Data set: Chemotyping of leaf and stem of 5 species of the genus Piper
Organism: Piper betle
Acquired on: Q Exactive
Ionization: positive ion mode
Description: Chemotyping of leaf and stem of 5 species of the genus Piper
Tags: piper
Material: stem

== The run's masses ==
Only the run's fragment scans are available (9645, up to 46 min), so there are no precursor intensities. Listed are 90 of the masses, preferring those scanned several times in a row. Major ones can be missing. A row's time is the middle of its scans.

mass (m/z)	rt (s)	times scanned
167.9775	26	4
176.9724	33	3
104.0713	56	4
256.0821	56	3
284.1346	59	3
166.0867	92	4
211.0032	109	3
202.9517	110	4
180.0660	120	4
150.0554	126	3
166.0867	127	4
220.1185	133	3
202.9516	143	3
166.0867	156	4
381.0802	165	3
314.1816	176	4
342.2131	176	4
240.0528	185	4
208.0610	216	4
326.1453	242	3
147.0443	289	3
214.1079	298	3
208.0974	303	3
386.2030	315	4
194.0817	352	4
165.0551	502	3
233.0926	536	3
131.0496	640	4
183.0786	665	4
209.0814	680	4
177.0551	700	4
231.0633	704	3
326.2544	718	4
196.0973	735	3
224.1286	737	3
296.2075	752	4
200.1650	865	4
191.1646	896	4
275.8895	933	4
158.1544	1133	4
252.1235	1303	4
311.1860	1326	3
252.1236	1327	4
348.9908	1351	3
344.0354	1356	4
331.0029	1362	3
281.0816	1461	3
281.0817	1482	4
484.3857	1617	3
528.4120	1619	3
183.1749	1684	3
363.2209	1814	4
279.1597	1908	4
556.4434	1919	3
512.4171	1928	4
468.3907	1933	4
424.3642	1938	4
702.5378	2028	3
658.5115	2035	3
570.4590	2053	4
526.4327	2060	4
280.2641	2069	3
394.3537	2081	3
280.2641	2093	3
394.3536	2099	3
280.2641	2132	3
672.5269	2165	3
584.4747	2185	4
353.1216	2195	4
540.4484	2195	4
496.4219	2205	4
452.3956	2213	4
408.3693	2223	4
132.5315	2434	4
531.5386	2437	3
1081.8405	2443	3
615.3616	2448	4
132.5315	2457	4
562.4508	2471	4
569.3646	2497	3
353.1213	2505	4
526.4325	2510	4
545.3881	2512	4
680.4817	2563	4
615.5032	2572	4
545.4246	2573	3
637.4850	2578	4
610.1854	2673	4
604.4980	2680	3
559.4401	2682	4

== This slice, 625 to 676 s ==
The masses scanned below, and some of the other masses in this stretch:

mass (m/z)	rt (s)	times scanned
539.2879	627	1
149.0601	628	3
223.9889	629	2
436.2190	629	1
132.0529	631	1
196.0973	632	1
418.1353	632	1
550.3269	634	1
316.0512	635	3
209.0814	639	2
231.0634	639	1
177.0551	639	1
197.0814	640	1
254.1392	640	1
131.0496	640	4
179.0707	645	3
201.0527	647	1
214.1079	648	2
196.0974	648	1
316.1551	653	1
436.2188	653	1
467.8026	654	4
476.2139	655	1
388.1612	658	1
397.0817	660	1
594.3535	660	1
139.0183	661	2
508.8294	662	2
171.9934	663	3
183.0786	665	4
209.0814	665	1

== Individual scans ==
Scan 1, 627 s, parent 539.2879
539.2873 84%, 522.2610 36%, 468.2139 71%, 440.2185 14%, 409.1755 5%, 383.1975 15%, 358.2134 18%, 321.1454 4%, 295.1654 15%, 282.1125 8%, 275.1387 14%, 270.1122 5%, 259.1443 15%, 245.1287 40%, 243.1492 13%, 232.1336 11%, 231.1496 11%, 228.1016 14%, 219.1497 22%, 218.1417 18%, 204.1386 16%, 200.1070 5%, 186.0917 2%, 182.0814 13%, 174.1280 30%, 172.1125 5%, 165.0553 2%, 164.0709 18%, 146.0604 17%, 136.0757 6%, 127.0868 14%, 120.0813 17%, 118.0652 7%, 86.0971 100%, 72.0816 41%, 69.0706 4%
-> Ion C29H39N4O6+, likely [M+H]+ of C29H38N4O6; structure open. Confidence 0.98.
Possible structures for C29H38N4O6 [M+H]+ (probability):
- CCC(C)C1NC(=O)C(NC(=O)C(N)C(C)C)C(c2ccccc2)Oc2ccc(cc2)CC(C(=O)O)NC1=O (in silico), p=0.10
- CC(C)CC1NC(=O)C(NC(=O)C(N)C(C)C)C(c2ccccc2)Oc2ccc(cc2)CC(C(=O)O)NC1=O (in silico), p=0.03
- not listed, p=0.87

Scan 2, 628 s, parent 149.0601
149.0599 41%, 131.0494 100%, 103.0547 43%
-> Ion formula C9H9O2+; adduct and structure open. Confidence 1.00.
Possible structures for C9H8O2 [M+H]+ (probability):
- Cinnamic acid, O=C(O)C=Cc1ccccc1, p=0.14
- not listed, p=0.86

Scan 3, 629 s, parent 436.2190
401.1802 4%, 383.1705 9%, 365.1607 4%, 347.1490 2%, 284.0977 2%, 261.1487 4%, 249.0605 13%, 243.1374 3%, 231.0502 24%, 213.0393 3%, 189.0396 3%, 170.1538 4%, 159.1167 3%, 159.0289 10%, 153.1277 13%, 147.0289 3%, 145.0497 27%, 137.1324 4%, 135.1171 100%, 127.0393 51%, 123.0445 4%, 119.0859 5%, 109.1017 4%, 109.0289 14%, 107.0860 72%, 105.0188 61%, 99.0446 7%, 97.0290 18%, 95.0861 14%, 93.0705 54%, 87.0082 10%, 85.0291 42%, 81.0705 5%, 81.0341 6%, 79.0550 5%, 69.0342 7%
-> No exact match. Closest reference: 2-(hydroxymethyl)-6-[4-(hydroxymethyl)-1-propan-2-ylcyclohex-3-en-1-yl]oxyoxane-3,4,5-triol, CC(C)C1(OC2OC(CO)C(O)C(O)C2O)CC=C(CO)CC1 ([M+NH4]+ 350.2173), shifted by +86.0004 (+C3H2O3). Formula C19H30O10, [M+NH4]+. The scaffold is a hypothesis.

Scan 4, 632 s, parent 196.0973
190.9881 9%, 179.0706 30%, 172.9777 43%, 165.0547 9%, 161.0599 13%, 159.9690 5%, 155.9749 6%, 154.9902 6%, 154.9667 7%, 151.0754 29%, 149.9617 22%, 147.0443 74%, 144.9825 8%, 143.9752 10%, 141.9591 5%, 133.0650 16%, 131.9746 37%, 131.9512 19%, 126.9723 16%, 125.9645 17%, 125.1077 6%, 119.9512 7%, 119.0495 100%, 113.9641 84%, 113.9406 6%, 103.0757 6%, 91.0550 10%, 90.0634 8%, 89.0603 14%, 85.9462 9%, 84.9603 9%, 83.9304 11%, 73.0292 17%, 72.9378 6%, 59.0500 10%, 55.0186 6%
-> Ion formula C10H14NO3+; adduct and structure open. Confidence 1.00.

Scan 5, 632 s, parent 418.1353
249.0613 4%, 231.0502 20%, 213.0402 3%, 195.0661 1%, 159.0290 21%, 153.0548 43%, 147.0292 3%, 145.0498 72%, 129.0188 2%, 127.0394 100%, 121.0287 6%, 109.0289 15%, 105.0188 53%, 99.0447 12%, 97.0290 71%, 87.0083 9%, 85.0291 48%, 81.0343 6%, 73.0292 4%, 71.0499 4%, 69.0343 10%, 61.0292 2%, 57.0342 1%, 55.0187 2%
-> Ion C17H24NO11+, likely [M+NH4]+ of C17H20O11; structure open. Confidence 0.98. Class: Organooxygen compounds.
Possible structures for C17H20O11 [M+NH4]+ (probability):
- COC(=O)c1ccccc1OC1OC(COC(=O)CC(=O)O)C(O)C(O)C1O (in silico), p=0.11
- not listed, p=0.89

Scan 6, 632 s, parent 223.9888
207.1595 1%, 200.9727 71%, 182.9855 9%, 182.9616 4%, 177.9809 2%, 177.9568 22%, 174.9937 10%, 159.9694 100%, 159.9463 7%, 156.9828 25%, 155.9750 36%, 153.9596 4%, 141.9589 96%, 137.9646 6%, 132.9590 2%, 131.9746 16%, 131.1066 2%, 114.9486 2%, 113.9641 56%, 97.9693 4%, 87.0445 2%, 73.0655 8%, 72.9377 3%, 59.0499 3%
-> Reads as inorganic or metal-containing ion. Confidence 0.80.

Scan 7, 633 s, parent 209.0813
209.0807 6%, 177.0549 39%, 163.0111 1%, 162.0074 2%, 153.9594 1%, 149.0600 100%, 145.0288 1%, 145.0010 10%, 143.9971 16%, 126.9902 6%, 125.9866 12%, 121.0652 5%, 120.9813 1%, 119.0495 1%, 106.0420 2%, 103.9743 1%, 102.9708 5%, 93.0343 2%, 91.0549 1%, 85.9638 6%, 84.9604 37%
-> Ion formula C11H13O4+; adduct and structure open. Confidence 1.00.

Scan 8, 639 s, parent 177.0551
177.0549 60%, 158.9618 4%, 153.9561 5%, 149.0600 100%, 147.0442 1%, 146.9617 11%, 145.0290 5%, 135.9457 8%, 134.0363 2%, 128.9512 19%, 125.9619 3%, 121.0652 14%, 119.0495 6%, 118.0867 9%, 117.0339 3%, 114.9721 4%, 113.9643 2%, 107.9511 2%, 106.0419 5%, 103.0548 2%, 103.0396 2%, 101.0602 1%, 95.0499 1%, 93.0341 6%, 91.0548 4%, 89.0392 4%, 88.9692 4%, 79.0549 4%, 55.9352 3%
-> Ion formula C10H9O3+; adduct and structure open. Confidence 1.00.

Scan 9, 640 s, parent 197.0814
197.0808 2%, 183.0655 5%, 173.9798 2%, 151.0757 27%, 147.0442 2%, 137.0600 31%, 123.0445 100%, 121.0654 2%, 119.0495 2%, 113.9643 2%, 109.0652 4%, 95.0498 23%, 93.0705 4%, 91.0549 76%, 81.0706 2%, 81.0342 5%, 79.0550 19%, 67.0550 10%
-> Ion formula C10H13O4+; adduct and structure open. Confidence 1.00.

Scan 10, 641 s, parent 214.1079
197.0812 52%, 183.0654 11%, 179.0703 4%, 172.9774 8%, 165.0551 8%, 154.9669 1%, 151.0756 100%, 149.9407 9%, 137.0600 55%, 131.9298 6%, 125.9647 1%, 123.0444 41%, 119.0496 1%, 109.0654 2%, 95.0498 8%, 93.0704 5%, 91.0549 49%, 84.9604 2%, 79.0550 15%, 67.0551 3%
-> Ion formula C10H16NO4+; adduct and structure open. Confidence 1.00.

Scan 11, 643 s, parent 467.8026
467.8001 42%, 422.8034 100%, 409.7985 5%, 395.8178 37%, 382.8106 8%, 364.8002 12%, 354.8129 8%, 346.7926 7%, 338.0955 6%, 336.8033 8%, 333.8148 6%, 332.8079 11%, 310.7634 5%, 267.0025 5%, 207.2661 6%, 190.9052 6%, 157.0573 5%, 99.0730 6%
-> Reads as inorganic or metal-containing ion. Confidence 0.80.

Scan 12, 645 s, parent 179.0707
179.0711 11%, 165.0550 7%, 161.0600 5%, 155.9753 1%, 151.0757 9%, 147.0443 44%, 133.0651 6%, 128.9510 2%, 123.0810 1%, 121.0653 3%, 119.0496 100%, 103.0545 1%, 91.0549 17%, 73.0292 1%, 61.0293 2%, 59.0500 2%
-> Ion formula C10H11O3+; adduct and structure open. Confidence 1.00.

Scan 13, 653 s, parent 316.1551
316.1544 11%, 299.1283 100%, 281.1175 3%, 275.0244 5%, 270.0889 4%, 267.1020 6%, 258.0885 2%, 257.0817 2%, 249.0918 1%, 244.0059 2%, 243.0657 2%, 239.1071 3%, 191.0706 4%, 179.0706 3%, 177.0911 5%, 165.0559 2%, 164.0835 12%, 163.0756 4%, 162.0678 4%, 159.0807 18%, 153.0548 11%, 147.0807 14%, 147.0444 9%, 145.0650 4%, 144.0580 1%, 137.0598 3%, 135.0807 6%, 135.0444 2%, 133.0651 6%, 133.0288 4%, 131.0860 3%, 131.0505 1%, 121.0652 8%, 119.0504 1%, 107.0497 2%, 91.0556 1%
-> Ion formula C18H22NO4+; adduct and structure open. Confidence 0.98.

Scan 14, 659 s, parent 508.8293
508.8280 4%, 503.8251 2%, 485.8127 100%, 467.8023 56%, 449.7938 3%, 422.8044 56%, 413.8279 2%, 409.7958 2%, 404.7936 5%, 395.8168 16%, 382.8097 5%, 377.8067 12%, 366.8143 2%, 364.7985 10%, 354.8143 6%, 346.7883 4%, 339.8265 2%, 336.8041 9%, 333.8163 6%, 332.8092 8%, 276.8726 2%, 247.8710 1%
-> Reads as inorganic or metal-containing ion. Confidence 0.80.

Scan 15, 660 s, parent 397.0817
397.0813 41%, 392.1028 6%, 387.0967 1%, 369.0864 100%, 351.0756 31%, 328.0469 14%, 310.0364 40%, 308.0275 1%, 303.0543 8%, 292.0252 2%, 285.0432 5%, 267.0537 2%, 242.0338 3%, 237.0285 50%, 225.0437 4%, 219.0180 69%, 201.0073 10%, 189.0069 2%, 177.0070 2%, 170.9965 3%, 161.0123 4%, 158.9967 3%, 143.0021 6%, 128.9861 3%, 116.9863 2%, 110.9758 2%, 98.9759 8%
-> Reads as metal adduct ion. Confidence 0.69.

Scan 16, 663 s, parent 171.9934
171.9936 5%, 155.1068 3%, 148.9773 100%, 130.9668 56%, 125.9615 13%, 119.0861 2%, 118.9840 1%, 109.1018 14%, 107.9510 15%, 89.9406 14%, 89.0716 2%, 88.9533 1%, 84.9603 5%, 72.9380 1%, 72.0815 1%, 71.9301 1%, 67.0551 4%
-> Reads as inorganic or metal-containing ion. Confidence 0.80.

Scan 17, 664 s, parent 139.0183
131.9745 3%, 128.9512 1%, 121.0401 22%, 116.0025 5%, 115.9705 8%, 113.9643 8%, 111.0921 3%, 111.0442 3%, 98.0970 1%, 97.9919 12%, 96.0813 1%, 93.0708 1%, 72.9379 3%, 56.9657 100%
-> Reads as calcium adduct ion (CaC4H7N2O+). Confidence 0.92.

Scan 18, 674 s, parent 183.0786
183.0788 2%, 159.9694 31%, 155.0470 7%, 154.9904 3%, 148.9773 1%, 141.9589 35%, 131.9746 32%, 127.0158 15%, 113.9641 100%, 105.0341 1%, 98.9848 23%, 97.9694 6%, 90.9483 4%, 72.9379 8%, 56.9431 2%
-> Best ion formula, uncertain: C6H16O4P+. Some main peaks are unassigned, so the spectrum may be mixed.

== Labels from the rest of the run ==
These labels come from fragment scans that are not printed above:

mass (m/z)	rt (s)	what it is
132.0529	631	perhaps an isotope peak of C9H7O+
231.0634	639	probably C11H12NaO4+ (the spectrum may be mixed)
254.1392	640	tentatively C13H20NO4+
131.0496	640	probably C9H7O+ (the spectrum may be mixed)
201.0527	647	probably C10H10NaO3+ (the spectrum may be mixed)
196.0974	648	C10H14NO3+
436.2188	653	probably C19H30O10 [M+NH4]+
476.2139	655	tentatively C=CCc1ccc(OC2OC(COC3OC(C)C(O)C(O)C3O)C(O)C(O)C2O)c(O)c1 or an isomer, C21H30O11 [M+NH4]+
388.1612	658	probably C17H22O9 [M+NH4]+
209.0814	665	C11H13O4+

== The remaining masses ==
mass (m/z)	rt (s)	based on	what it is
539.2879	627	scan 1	probably C29H38N4O6 [M+H]+
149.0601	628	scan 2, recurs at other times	C9H9O2+ (perhaps background, or a peak's tail)
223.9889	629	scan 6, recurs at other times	probably an inorganic or metal-containing ion (perhaps background, or a peak's tail)
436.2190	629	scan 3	probably C19H30O10 [M+NH4]+
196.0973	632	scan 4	C10H14NO3+
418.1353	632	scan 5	probably C17H20O11 [M+NH4]+
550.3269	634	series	likely a PEG-type polymer or detergent, one of a series 44.026 Da apart in neutral mass
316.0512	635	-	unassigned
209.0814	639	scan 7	C11H13O4+
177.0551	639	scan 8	C10H9O3+
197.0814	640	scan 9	C10H13O4+
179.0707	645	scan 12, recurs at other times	C10H11O3+ (perhaps background, or a peak's tail)
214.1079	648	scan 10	C10H16NO4+
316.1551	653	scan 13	C18H22NO4+
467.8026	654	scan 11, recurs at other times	probably an inorganic or metal-containing ion (perhaps background, or a peak's tail)
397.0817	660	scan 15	probably a metal adduct ion
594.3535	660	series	likely a PEG-type polymer or detergent, one of a series 44.026 Da apart in neutral mass
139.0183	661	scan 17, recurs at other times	probably a calcium adduct ion (perhaps background, or a peak's tail)
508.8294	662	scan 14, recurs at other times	probably an inorganic or metal-containing ion (perhaps background, or a peak's tail)
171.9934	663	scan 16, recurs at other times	probably an inorganic or metal-containing ion (perhaps background, or a peak's tail)
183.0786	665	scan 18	tentatively C6H16O4P+ (the spectrum may be mixed)